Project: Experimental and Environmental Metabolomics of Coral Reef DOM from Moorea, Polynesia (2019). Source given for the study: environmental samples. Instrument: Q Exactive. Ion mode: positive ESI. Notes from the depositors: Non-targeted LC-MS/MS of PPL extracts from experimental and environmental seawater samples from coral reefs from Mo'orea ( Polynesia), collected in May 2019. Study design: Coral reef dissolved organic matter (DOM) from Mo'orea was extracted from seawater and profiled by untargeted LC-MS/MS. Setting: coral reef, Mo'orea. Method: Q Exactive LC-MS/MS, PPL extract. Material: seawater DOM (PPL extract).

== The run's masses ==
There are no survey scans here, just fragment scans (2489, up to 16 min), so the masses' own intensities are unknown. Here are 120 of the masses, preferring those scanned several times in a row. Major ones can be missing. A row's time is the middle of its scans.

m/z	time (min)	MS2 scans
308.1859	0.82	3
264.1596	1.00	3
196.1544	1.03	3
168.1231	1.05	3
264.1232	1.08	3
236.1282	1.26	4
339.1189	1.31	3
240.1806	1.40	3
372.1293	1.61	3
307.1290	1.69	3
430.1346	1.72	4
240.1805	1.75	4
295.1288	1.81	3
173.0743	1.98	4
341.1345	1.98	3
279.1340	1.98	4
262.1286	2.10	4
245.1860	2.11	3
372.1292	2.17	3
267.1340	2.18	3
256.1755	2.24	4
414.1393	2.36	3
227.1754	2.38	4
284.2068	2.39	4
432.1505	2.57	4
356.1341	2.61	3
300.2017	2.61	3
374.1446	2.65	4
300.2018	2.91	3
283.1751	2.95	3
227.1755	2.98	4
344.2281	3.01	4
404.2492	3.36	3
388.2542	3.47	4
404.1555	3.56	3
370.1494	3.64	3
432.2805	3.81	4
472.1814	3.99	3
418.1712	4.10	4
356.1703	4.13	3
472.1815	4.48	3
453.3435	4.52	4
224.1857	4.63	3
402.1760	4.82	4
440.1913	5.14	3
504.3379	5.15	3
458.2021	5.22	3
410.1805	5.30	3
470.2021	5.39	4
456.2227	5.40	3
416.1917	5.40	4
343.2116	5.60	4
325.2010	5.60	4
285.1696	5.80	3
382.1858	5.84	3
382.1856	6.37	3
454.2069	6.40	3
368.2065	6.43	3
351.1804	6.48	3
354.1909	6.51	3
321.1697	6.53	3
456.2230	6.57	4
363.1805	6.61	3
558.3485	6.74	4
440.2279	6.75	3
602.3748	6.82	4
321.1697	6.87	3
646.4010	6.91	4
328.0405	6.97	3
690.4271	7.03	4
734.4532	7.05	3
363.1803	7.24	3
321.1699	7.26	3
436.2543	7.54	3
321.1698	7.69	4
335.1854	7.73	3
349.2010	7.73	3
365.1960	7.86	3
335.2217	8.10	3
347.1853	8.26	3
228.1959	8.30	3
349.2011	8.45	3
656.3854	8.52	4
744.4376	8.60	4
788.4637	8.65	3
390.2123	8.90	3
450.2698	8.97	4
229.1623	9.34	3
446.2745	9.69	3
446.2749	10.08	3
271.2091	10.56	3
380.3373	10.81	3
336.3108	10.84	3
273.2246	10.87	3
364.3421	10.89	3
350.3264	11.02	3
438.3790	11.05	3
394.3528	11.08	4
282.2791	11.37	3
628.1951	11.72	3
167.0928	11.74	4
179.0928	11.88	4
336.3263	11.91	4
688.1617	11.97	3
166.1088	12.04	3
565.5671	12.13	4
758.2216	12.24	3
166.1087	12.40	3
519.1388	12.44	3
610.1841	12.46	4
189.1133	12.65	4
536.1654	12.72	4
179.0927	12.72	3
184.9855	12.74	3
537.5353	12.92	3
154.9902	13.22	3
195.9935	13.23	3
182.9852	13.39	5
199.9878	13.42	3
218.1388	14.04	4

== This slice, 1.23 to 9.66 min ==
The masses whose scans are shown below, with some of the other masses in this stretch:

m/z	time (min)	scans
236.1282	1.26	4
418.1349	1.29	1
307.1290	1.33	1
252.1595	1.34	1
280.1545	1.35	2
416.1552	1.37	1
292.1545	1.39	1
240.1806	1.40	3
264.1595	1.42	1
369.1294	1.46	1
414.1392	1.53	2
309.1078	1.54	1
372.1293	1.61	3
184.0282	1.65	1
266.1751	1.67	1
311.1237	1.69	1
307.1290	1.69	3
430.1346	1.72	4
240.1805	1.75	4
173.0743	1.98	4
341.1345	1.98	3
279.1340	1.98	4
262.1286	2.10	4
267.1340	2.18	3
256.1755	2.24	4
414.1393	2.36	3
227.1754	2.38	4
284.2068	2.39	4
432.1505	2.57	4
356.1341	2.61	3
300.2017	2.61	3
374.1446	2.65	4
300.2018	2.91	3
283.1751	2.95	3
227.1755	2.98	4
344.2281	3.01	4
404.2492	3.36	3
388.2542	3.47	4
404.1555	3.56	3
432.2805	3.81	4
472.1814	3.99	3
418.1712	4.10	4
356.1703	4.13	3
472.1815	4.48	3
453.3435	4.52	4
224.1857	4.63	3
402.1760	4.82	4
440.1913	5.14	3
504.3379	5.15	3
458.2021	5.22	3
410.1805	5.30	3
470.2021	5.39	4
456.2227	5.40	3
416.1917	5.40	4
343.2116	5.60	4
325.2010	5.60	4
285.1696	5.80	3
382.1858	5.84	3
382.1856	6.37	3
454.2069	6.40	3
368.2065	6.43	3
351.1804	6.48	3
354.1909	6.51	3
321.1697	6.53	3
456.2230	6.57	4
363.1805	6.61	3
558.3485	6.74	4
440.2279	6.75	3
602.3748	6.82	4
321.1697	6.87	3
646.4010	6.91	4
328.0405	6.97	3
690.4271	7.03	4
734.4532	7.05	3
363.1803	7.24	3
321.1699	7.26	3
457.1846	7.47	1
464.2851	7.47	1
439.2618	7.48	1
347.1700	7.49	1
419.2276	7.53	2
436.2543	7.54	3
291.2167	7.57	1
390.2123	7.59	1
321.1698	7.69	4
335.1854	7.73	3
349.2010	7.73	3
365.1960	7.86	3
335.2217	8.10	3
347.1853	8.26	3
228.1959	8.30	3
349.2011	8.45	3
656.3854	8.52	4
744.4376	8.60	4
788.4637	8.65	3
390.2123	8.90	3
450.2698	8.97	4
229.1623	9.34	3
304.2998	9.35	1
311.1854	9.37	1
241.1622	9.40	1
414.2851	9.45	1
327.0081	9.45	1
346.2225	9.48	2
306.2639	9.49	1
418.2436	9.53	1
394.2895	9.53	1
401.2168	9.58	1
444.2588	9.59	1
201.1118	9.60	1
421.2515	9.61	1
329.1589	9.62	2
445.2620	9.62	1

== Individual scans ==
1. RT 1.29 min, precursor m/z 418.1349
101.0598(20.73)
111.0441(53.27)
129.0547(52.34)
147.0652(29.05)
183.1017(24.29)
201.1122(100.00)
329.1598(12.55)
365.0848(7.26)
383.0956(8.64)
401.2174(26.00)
Best ion formula, uncertain: C17H24NO11+. (p = 0.58).
Peak assignments:
  101.0598 C5H9O2+
  111.0441 C6H7O2+
  129.0547 C6H9O3+
  147.0652 C6H11O4+
  183.1017 C10H15O3+
  201.1122 C10H17O4+

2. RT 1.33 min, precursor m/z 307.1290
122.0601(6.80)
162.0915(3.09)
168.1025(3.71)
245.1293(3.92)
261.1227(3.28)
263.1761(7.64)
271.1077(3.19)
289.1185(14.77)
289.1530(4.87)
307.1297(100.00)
Best ion formula, uncertain: C15H19N2O5+. (p = 0.81).
Peak assignments:
  122.0601 C7H8NO+
  162.0915 C10H12NO+
  168.1025 C9H14NO2+
  245.1293 C14H17N2O2+ loss of CH2O3
  261.1227 C14H17N2O3+ loss of CH2O2
  271.1077 C15H15N2O3+ loss of 2 H2O
  289.1185 C15H17N2O4+ loss of H2O
  307.1297 C15H19N2O5+ precursor

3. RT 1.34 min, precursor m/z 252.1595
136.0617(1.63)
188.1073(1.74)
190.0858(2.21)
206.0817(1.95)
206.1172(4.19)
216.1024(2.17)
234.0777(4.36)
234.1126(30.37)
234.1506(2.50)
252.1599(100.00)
Best ion formula, uncertain: C14H22NO3+.

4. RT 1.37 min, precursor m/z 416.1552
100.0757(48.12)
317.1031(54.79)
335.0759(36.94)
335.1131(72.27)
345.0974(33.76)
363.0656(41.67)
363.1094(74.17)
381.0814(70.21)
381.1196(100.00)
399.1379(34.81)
Composition C18H26NO10+; not identified further. (p = 0.99).
Peak assignments:
  317.1031 C17H17O6+
  335.0759 C16H15O8+
  335.1131 C17H19O7+
  345.0974 C18H17O7+

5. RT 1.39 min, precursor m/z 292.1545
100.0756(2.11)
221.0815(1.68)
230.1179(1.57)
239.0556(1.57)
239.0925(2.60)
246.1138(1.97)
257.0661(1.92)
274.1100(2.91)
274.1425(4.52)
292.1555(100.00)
Ion C16H22NO4+, likely [M+H]+ of C16H21NO4; structure open.

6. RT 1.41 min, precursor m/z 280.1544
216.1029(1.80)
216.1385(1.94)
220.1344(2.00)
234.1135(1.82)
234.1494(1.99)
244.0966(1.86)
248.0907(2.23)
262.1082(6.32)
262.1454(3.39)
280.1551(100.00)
Best ion formula, uncertain: C15H22NO4+. (p = 0.82).
Peak assignments:
  216.1029 C13H14NO2+
  216.1385 C14H18NO+ loss of CH2O2 + H2O
  234.1135 C13H16NO3+ loss of C2H6O
  234.1494 C14H20NO2+ loss of CH2O2
  280.1551 C15H22NO4+ precursor

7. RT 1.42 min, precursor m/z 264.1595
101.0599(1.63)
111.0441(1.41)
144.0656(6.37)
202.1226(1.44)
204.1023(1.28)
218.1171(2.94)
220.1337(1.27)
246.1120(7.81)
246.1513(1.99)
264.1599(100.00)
Best ion formula, uncertain: C15H22NO3+. (p = 0.89).
Peak assignments:
  101.0599 C5H9O2+
  111.0441 C6H7O2+
  144.0656 C6H10NO3+
  202.1226 C13H16NO+ loss of C2H6O2
  204.1023 C12H14NO2+ loss of C3H8O
  218.1171 C13H16NO2+ loss of C2H6O
  220.1337 C13H18NO2+ loss of C2H4O
  264.1599 C15H22NO3+ precursor

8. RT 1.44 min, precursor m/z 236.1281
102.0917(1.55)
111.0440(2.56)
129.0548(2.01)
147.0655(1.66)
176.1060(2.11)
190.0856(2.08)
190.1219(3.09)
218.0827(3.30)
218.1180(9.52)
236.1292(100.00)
Ion C13H18NO3+, likely [M+H]+ of C13H17NO3; structure open. (p = 0.86).
Peak assignments:
  102.0917 C5H12NO+
  111.0440 C6H7O2+
  129.0548 C6H9O3+
  190.0856 C11H12NO2+ loss of C2H6O
  190.1219 C12H16NO+ loss of CH2O2
  218.1180 C13H16NO2+ loss of H2O
  236.1292 C13H18NO3+ precursor

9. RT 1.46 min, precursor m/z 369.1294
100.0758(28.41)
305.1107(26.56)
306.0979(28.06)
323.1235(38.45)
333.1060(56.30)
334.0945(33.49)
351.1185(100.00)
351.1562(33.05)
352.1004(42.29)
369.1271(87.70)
Precursor loses H2O to 351.1185, CH2O2 to 323.1235. Fragments with one fitting formula: 100.0758 C5H10NO+.

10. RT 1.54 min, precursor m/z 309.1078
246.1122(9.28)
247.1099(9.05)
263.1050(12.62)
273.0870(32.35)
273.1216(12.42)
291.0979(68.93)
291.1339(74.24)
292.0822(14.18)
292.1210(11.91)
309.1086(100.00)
Composition C14H17N2O6+; not identified further. (p = 1.00).
Peak assignments:
  273.0870 C14H13N2O4+ loss of 2 H2O
  291.0979 C14H15N2O5+ loss of H2O
  292.0822 C14H14NO6+ loss of NH3
  309.1086 C14H17N2O6+ precursor

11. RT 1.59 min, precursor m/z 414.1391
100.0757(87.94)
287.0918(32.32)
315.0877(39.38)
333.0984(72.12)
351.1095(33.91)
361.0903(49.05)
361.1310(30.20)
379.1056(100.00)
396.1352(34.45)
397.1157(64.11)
Composition C18H24NO10+; not identified further.

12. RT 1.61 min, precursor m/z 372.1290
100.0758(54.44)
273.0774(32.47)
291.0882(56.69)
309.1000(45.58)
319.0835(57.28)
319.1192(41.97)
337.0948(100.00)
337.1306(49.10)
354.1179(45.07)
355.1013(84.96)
Best ion formula, uncertain: C16H22NO9+. This ion alone may not settle the call.

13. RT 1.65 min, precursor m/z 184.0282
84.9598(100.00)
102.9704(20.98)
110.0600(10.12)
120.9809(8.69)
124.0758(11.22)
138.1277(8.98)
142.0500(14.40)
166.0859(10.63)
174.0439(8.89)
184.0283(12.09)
Likely inorganic or metal-containing ion. A better scan would help confirm this. (p = 0.78)

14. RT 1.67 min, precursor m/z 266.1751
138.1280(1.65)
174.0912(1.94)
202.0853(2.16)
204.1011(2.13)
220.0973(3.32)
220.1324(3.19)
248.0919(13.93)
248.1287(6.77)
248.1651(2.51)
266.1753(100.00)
Composition C15H24NO3+; not identified further. A better scan would help confirm this.

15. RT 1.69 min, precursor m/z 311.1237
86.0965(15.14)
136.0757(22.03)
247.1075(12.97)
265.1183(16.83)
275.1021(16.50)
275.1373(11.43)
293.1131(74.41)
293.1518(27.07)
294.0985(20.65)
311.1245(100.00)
Ion C14H19N2O6+, likely [M+H]+ of C14H18N2O6; structure open. (p = 0.72).
Peak assignments:
  86.0965 C5H12N+
  136.0757 C8H10NO+
  247.1075 C13H15N2O3+ loss of CH2O2 + H2O
  265.1183 C13H17N2O4+ loss of CH2O2
  275.1021 C14H15N2O4+ loss of 2 H2O
  293.1131 C14H17N2O5+ loss of H2O
  311.1245 C14H19N2O6+ precursor

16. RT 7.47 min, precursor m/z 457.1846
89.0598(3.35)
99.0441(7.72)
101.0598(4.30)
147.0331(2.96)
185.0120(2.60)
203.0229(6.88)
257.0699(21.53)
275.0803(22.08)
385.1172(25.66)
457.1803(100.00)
Fragments with one fitting formula: 101.0598 C5H9O2+, 99.0441 C5H7O2+, 89.0598 C4H9O2+.

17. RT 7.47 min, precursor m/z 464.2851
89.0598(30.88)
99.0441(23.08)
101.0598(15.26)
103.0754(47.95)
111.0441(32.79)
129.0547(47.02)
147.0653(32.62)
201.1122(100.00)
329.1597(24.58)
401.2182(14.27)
Ion C22H42NO9+, likely [M+NH4]+ of C22H38O9; structure open. (p = 0.81).
Peak assignments:
  89.0598 C4H9O2+
  99.0441 C5H7O2+
  101.0598 C5H9O2+
  103.0754 C5H11O2+
  111.0441 C6H7O2+
  129.0547 C6H9O3+
  147.0653 C6H11O4+
  201.1122 C10H17O4+
  401.2182 C20H33O8+

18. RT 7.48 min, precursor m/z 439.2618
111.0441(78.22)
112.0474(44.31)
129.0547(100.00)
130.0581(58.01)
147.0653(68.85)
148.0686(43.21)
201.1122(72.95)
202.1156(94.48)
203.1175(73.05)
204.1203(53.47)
Fragments with one fitting formula: 147.0653 C6H11O4+, 129.0547 C6H9O3+, 111.0441 C6H7O2+.

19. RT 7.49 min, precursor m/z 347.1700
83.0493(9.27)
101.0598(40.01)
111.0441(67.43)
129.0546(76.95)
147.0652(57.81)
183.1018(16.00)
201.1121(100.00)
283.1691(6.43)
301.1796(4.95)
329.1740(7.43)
Ion C16H27O8+, likely [M+H]+ of C16H26O8; structure open. (p = 0.90).
Peak assignments:
  83.0493 C5H7O+
  101.0598 C5H9O2+
  111.0441 C6H7O2+
  129.0546 C6H9O3+
  147.0652 C6H11O4+
  183.1018 C10H15O3+
  201.1121 C10H17O4+
Candidates for C16H26O8 [M+H]+, with the chance of each:
  6-[4-(5-carboxypentanoyloxy)butoxy]-6-oxohexanoic acid, O=C(O)CCCCC(=O)OCCCCOC(=O)CCCCC(=O)O: 0.41
  6-[3-(5-carboxypentanoyloxy)butoxy]-6-oxohexanoic acid, CC(CCOC(=O)CCCCC(=O)O)OC(=O)CCCCC(=O)O: 0.15
  CC(COC(=O)CCCCC(=O)O)COC(=O)CCCCC(=O)O: 0.05
  something else: 0.39

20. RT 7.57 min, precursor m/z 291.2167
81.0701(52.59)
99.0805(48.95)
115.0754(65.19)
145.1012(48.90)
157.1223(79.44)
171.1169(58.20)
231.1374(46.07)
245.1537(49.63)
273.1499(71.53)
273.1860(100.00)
Best ion formula, uncertain: C15H31O5+. A better scan would help confirm this. (p = 0.74).
Peak assignments:
  81.0701 C6H9+
  99.0805 C6H11O+
  115.0754 C6H11O2+
  145.1012 C11H13+
  157.1223 C9H17O2+

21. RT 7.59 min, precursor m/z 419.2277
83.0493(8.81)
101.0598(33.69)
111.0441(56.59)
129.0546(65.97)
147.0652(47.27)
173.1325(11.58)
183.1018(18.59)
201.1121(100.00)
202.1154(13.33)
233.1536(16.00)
Tentatively (AA-BD)2 linear, O=C(O)CCCCC(=O)OCCCCOC(=O)CCCCC(=O)OCCCCO (C20H34O9, [M+H]+). (p = 0.59).
Peak assignments:
  83.0493 C5H7O+
  101.0598 C5H9O2+
  111.0441 C6H7O2+
  129.0546 C6H9O3+
  147.0652 C6H11O4+
  173.1325 C13H17+
  183.1018 C10H15O3+
  201.1121 C10H17O4+
Candidates for C20H34O9 [M+H]+, with the chance of each:
  (AA-BD)2 linear, O=C(O)CCCCC(=O)OCCCCOC(=O)CCCCC(=O)OCCCCO: 0.59
  something else: 0.41

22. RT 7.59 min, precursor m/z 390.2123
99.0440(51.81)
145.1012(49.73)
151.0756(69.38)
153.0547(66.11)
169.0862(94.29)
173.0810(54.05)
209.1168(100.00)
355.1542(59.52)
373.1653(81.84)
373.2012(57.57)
Best ion formula, uncertain: C18H32NO8+. (p = 0.72).
Peak assignments:
  99.0440 C5H7O2+
  145.1012 C11H13+
  151.0756 C9H11O2+
  153.0547 C8H9O3+
  169.0862 C9H13O3+
  173.0810 C8H13O4+
  209.1168 C12H17O3+

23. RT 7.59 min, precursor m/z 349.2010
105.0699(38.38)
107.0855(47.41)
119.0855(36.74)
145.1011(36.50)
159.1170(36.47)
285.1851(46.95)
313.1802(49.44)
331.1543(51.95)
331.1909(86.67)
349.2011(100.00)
Ion C20H29O5+, likely [M+H]+ of C20H28O5; structure open. (p = 0.90).
Peak assignments:
  105.0699 C8H9+
  107.0855 C8H11+
  119.0855 C9H11+
  145.1011 C11H13+
  159.1170 C12H15+
  285.1851 C19H25O2+ loss of CH2O2 + H2O
  313.1802 C20H25O3+ loss of 2 H2O
  331.1909 C20H27O4+ loss of H2O
  349.2011 C20H29O5+ precursor

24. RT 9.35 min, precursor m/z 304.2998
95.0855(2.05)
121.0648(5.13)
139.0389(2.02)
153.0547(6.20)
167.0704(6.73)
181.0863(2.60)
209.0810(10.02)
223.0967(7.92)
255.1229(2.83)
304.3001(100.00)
Best ion formula, uncertain: C21H38N+. This spectrum alone may not be enough to confirm it.

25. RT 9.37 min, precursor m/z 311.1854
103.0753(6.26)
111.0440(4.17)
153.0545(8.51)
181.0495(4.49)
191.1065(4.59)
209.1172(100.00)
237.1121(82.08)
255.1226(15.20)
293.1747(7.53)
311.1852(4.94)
Ion C17H27O5+, likely [M+H]+ of C17H26O5; structure open. (p = 0.83).
Peak assignments:
  103.0753 C5H11O2+
  111.0440 C6H7O2+
  153.0545 C8H9O3+
  181.0495 C9H9O4+
  191.1065 C12H15O2+
  209.1172 C12H17O3+
  237.1121 C13H17O4+ loss of C4H10O
  255.1226 C13H19O5+ loss of C4H8
  293.1747 C17H25O4+ loss of H2O
  311.1852 C17H27O5+ precursor

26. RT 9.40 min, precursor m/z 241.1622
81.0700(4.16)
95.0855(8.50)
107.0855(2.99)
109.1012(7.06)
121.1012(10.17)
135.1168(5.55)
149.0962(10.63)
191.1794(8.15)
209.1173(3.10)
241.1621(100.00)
Ion C14H25OS+, likely [M+H]+ of C14H24OS; structure open. A better scan would help confirm this. (p = 0.81).
Peak assignments:
  81.0700 C6H9+
  95.0855 C7H11+
  107.0855 C8H11+
  109.1012 C8H13+
  121.1012 C9H13+
  135.1168 C10H15+
  149.0962 C10H13O+
  191.1794 C14H23+ loss of H2OS
  241.1621 C14H25OS+ precursor

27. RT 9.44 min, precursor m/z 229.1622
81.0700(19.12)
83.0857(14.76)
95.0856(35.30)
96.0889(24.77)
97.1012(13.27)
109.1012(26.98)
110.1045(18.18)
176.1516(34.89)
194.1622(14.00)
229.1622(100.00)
Best ion formula, uncertain: C13H25OS+. (p = 0.55).
Peak assignments:
  81.0700 C6H9+
  83.0857 C6H11+
  95.0856 C7H11+
  97.1012 C7H13+
  109.1012 C8H13+
  229.1622 C13H25OS+ precursor

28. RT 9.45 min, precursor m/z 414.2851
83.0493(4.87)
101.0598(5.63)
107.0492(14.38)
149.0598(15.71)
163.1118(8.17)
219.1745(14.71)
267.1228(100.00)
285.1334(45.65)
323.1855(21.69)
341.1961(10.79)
Composition C22H40NO6+; not identified further. Much of the strong signal is not assigned to this ion.

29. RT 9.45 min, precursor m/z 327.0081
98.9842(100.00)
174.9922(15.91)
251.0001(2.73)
Best ion formula, uncertain: C9H19Cl3O4P+. (p = 0.80).
Candidates for C9H18Cl3O4P [M+H]+, with the chance of each:
  Tris(2-chloropropyl) phosphate, CC(Cl)COP(=O)(OCC(C)Cl)OCC(C)Cl: 0.39
  Tris(1-chloro-2-propyl)phosphate, CC(CCl)OP(=O)(OC(C)CCl)OC(C)CCl: 0.17
  bis(1-chloropropan-2-yl) 2-chloropropyl phosphate, CC(Cl)COP(=O)(OC(C)CCl)OC(C)CCl: 0.06
  1-chloropropan-2-yl bis(2-chloropropyl) phosphate, CC(Cl)COP(=O)(OCC(C)Cl)OC(C)CCl: 0.04
  Tris(3-chloropropyl) phosphate, O=P(OCCCCl)(OCCCCl)OCCCCl: 0.04
  something else: 0.30

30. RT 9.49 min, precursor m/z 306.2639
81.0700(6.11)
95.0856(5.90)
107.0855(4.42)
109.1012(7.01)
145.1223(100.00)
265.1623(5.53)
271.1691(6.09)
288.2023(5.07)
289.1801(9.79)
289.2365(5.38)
Best ion formula, uncertain: C16H36NO4+. (p = 0.89).
Peak assignments:
  81.0700 C6H9+
  95.0856 C7H11+
  107.0855 C8H11+
  109.1012 C8H13+
  145.1223 C8H17O2+
  289.2365 C16H33O4+ loss of NH3

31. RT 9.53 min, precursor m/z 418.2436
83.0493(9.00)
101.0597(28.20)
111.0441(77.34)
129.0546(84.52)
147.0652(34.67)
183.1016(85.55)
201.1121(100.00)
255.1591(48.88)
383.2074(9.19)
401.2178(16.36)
Composition C20H36NO8+; not identified further. (p = 1.00).
Peak assignments:
  83.0493 C5H7O+
  101.0597 C5H9O2+
  111.0441 C6H7O2+
  129.0546 C6H9O3+
  147.0652 C6H11O4+
  183.1016 C10H15O3+
  201.1121 C10H17O4+
  255.1591 C14H23O4+
  383.2074 C20H31O7+ loss of H2O + NH3
  401.2178 C20H33O8+ loss of NH3

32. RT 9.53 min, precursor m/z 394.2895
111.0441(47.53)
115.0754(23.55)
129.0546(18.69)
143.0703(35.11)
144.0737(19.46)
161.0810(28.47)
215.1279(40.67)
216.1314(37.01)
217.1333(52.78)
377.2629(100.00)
Precursor loses NH3 to 377.2629. Fragments with one fitting formula: 161.0810 C7H13O4+, 143.0703 C7H11O3+, 129.0546 C6H9O3+, 115.0754 C6H11O2+, 111.0441 C6H7O2+.

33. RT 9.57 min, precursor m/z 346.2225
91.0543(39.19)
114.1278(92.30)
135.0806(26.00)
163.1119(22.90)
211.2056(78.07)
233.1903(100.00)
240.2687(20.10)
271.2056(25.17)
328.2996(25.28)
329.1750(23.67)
Best ion formula, uncertain: C17H32NO6+. (p = 0.88).
Peak assignments:
  91.0543 C7H7+
  135.0806 C9H11O+
  163.1119 C11H15O+
  211.2056 C14H27O+
  233.1903 C16H25O+

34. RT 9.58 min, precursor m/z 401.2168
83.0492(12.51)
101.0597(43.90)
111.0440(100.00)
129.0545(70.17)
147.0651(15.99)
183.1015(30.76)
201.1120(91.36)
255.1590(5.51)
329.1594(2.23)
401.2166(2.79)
Composition C20H33O8+; not identified further. (p = 1.00). Likely class: Carboxylic acids and derivatives.
Peak assignments:
  83.0492 C5H7O+
  101.0597 C5H9O2+
  111.0440 C6H7O2+
  129.0545 C6H9O3+
  147.0651 C6H11O4+
  183.1015 C10H15O3+
  201.1120 C10H17O4+
  255.1590 C14H23O4+
  401.2166 C20H33O8+ precursor

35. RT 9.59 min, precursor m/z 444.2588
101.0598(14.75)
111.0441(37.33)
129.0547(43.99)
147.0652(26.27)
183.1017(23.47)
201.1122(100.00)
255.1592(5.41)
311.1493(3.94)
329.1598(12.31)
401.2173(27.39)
Best ion formula, uncertain: C22H38NO8+. This ion alone may not settle the call. (p = 0.68).
Peak assignments:
  101.0598 C5H9O2+
  111.0441 C6H7O2+
  129.0547 C6H9O3+
  147.0652 C6H11O4+
  183.1017 C10H15O3+
  201.1122 C10H17O4+
  255.1592 C14H23O4+
  329.1598 C16H25O7+
  401.2173 C20H33O8+ loss of C2H5N

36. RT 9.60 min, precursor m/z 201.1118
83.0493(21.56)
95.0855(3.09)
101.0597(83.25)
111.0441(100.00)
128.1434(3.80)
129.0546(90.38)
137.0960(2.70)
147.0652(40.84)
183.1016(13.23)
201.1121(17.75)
Composition C10H17O4+; not identified further. Possibly formed in the source. (p = 1.00).
Peak assignments:
  83.0493 C5H7O+
  101.0597 C5H9O2+
  111.0441 C6H7O2+ loss of C4H10O2
  129.0546 C6H9O3+ loss of C4H8O
  147.0652 C6H11O4+ loss of C4H6
  183.1016 C10H15O3+ loss of H2O
  201.1121 C10H17O4+ precursor

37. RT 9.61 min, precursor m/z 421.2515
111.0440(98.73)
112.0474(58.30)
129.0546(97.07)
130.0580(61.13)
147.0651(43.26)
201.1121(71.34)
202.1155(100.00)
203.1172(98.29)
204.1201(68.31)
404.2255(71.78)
Reads as magnesium adduct ion (MgC18H39NO8+). (p = 0.69)

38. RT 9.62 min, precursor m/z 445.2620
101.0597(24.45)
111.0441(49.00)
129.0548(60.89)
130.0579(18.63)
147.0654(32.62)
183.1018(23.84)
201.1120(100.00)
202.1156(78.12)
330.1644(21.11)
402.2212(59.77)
Fragments with one fitting formula: 147.0654 C6H11O4+, 129.0548 C6H9O3+, 111.0441 C6H7O2+, 101.0597 C5H9O2+.

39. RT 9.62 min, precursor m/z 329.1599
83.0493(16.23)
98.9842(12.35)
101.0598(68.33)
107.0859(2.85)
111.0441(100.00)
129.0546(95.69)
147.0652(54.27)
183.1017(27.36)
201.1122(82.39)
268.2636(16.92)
Composition C16H25O7+; not identified further. (p = 0.99).
Peak assignments:
  83.0493 C5H7O+
  101.0598 C5H9O2+
  111.0441 C6H7O2+
  129.0546 C6H9O3+
  147.0652 C6H11O4+
  183.1017 C10H15O3+
  201.1122 C10H17O4+
Candidates for C16H26O8 [M+H-H2O]+, with the chance of each:
  6-[4-(5-carboxypentanoyloxy)butoxy]-6-oxohexanoic acid, O=C(O)CCCCC(=O)OCCCCOC(=O)CCCCC(=O)O: 0.16
  6-[3-(5-carboxypentanoyloxy)butoxy]-6-oxohexanoic acid, CC(CCOC(=O)CCCCC(=O)O)OC(=O)CCCCC(=O)O: 0.12
  CC(COC(=O)CCCCC(=O)O)COC(=O)CCCCC(=O)O: 0.12
  something else: 0.60

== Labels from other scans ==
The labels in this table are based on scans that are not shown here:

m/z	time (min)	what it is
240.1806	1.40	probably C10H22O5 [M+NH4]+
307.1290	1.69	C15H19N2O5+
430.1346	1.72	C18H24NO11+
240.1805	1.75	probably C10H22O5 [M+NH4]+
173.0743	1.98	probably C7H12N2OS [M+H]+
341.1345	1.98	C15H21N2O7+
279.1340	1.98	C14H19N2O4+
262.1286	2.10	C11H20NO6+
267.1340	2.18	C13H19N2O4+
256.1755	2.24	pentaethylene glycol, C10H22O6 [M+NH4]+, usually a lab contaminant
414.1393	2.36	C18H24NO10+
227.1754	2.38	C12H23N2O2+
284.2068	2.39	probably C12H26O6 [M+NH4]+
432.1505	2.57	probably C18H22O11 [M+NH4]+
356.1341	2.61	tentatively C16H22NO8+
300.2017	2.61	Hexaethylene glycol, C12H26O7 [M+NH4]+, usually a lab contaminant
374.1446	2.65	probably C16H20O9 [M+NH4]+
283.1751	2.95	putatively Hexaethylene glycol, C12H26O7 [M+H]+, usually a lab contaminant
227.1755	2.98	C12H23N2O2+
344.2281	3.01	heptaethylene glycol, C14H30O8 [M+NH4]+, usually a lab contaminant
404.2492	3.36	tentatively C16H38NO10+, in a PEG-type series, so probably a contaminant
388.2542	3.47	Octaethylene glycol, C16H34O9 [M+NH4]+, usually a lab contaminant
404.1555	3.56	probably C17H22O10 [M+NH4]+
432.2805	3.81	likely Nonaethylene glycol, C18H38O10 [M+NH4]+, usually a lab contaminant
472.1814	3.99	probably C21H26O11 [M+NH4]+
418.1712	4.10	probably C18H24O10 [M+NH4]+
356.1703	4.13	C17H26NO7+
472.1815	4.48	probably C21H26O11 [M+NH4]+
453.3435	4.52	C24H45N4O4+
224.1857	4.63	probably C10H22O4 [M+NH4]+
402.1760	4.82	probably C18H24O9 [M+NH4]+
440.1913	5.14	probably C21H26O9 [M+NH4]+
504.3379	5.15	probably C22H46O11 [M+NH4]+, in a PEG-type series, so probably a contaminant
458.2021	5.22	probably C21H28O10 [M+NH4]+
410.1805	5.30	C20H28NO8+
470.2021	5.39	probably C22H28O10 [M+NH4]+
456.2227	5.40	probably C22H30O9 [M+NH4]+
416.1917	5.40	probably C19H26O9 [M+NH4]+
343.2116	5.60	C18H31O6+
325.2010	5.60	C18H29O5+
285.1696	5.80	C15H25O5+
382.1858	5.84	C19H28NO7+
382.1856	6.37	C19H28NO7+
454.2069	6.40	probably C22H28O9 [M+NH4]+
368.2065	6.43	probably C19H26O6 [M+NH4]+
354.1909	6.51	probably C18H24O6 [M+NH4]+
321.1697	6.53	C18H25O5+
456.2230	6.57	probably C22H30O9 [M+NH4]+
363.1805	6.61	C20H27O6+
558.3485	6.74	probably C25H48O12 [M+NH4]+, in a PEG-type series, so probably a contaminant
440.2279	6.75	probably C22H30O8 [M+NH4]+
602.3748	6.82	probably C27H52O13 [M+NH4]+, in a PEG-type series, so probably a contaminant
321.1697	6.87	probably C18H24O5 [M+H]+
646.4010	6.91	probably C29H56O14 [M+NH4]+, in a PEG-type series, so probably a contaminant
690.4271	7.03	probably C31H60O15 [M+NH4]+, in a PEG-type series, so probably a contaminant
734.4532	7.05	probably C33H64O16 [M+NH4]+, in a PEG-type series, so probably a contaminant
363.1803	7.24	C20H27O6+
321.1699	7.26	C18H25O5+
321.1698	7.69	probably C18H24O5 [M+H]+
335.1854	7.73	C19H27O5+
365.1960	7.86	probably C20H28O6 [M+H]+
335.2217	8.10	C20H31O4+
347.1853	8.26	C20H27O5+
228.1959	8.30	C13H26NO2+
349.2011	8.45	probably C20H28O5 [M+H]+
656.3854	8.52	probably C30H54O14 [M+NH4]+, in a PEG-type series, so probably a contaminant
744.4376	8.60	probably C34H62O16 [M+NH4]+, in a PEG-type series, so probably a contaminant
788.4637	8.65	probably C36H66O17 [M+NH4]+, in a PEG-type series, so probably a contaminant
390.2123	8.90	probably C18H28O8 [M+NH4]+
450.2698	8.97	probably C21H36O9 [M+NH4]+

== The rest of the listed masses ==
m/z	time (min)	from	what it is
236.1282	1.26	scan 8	probably C13H17NO3 [M+H]+
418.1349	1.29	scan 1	tentatively C17H24NO11+
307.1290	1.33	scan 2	tentatively C15H19N2O5+
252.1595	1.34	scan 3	tentatively C14H22NO3+
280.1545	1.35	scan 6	tentatively C15H22NO4+
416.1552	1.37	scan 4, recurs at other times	C18H26NO10+ (perhaps background, or a peak's tail)
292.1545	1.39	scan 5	probably C16H21NO4 [M+H]+
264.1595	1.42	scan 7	tentatively C15H22NO3+
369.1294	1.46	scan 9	unknown
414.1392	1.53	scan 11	probably C18H24NO10+
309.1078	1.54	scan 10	C14H17N2O6+
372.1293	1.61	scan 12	tentatively C16H22NO9+
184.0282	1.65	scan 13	probably an inorganic or metal-containing ion
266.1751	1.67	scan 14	probably C15H24NO3+
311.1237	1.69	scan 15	probably C14H18N2O6 [M+H]+
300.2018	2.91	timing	probably [M+NH4]+ of the molecule that gives 283.1751 (putatively Hexaethylene glycol), usually a lab contaminant
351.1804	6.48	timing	probably [M+H]+ of the molecule that gives 368.2065 (C19H26O6)
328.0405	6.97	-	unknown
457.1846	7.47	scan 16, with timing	probably [M+K]+ of the molecule that gives 419.2276 (tentatively (AA-BD)2 linear), usually a lab contaminant
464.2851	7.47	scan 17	probably C22H38O9 [M+NH4]+
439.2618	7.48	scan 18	unknown
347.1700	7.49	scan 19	probably C16H26O8 [M+H]+
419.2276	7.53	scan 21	tentatively (AA-BD)2 linear, C20H34O9 [M+H]+, usually a lab contaminant
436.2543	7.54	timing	probably [M+NH4]+ of the molecule that gives 419.2276 (tentatively (AA-BD)2 linear), usually a lab contaminant
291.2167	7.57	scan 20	tentatively C15H31O5+
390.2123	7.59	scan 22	tentatively C18H32NO8+
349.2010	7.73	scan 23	probably C20H28O5 [M+H]+
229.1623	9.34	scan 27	tentatively C13H25OS+
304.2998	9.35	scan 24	tentatively C21H38N+
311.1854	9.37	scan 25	probably C17H26O5 [M+H]+
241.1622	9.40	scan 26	probably C14H24OS [M+H]+
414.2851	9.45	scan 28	probably C22H40NO6+ (the spectrum may be mixed)
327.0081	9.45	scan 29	tentatively C9H19Cl3O4P+
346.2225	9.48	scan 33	tentatively C17H32NO6+
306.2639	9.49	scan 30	tentatively C16H36NO4+
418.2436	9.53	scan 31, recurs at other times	C20H36NO8+ (perhaps background, or a peak's tail)
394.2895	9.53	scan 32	unknown
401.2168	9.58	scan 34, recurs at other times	C20H33O8+ (perhaps background, or a peak's tail)
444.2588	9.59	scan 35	tentatively C22H38NO8+
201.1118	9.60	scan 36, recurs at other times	C10H17O4+ (perhaps background, or a peak's tail)
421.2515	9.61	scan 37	probably a magnesium adduct ion
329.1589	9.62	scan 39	C16H25O7+
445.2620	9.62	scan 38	unknown

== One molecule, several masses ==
- At 2.95 min, 2 masses probably come from one molecule, putatively Hexaethylene glycol (C12H26O7), usually a lab contaminant: 283.1751 [M+H]+ and 300.2018 [M+NH4]+.
- At 6.43 min, 2 masses probably come from one molecule, C19H26O6: 368.2065 [M+NH4]+ and 351.1804 [M+H]+.
- At 7.53 min, 3 masses probably come from one molecule, tentatively (AA-BD)2 linear (C20H34O9), usually a lab contaminant: 419.2276 [M+H]+, 436.2543 [M+NH4]+ and 457.1846 [M+K]+.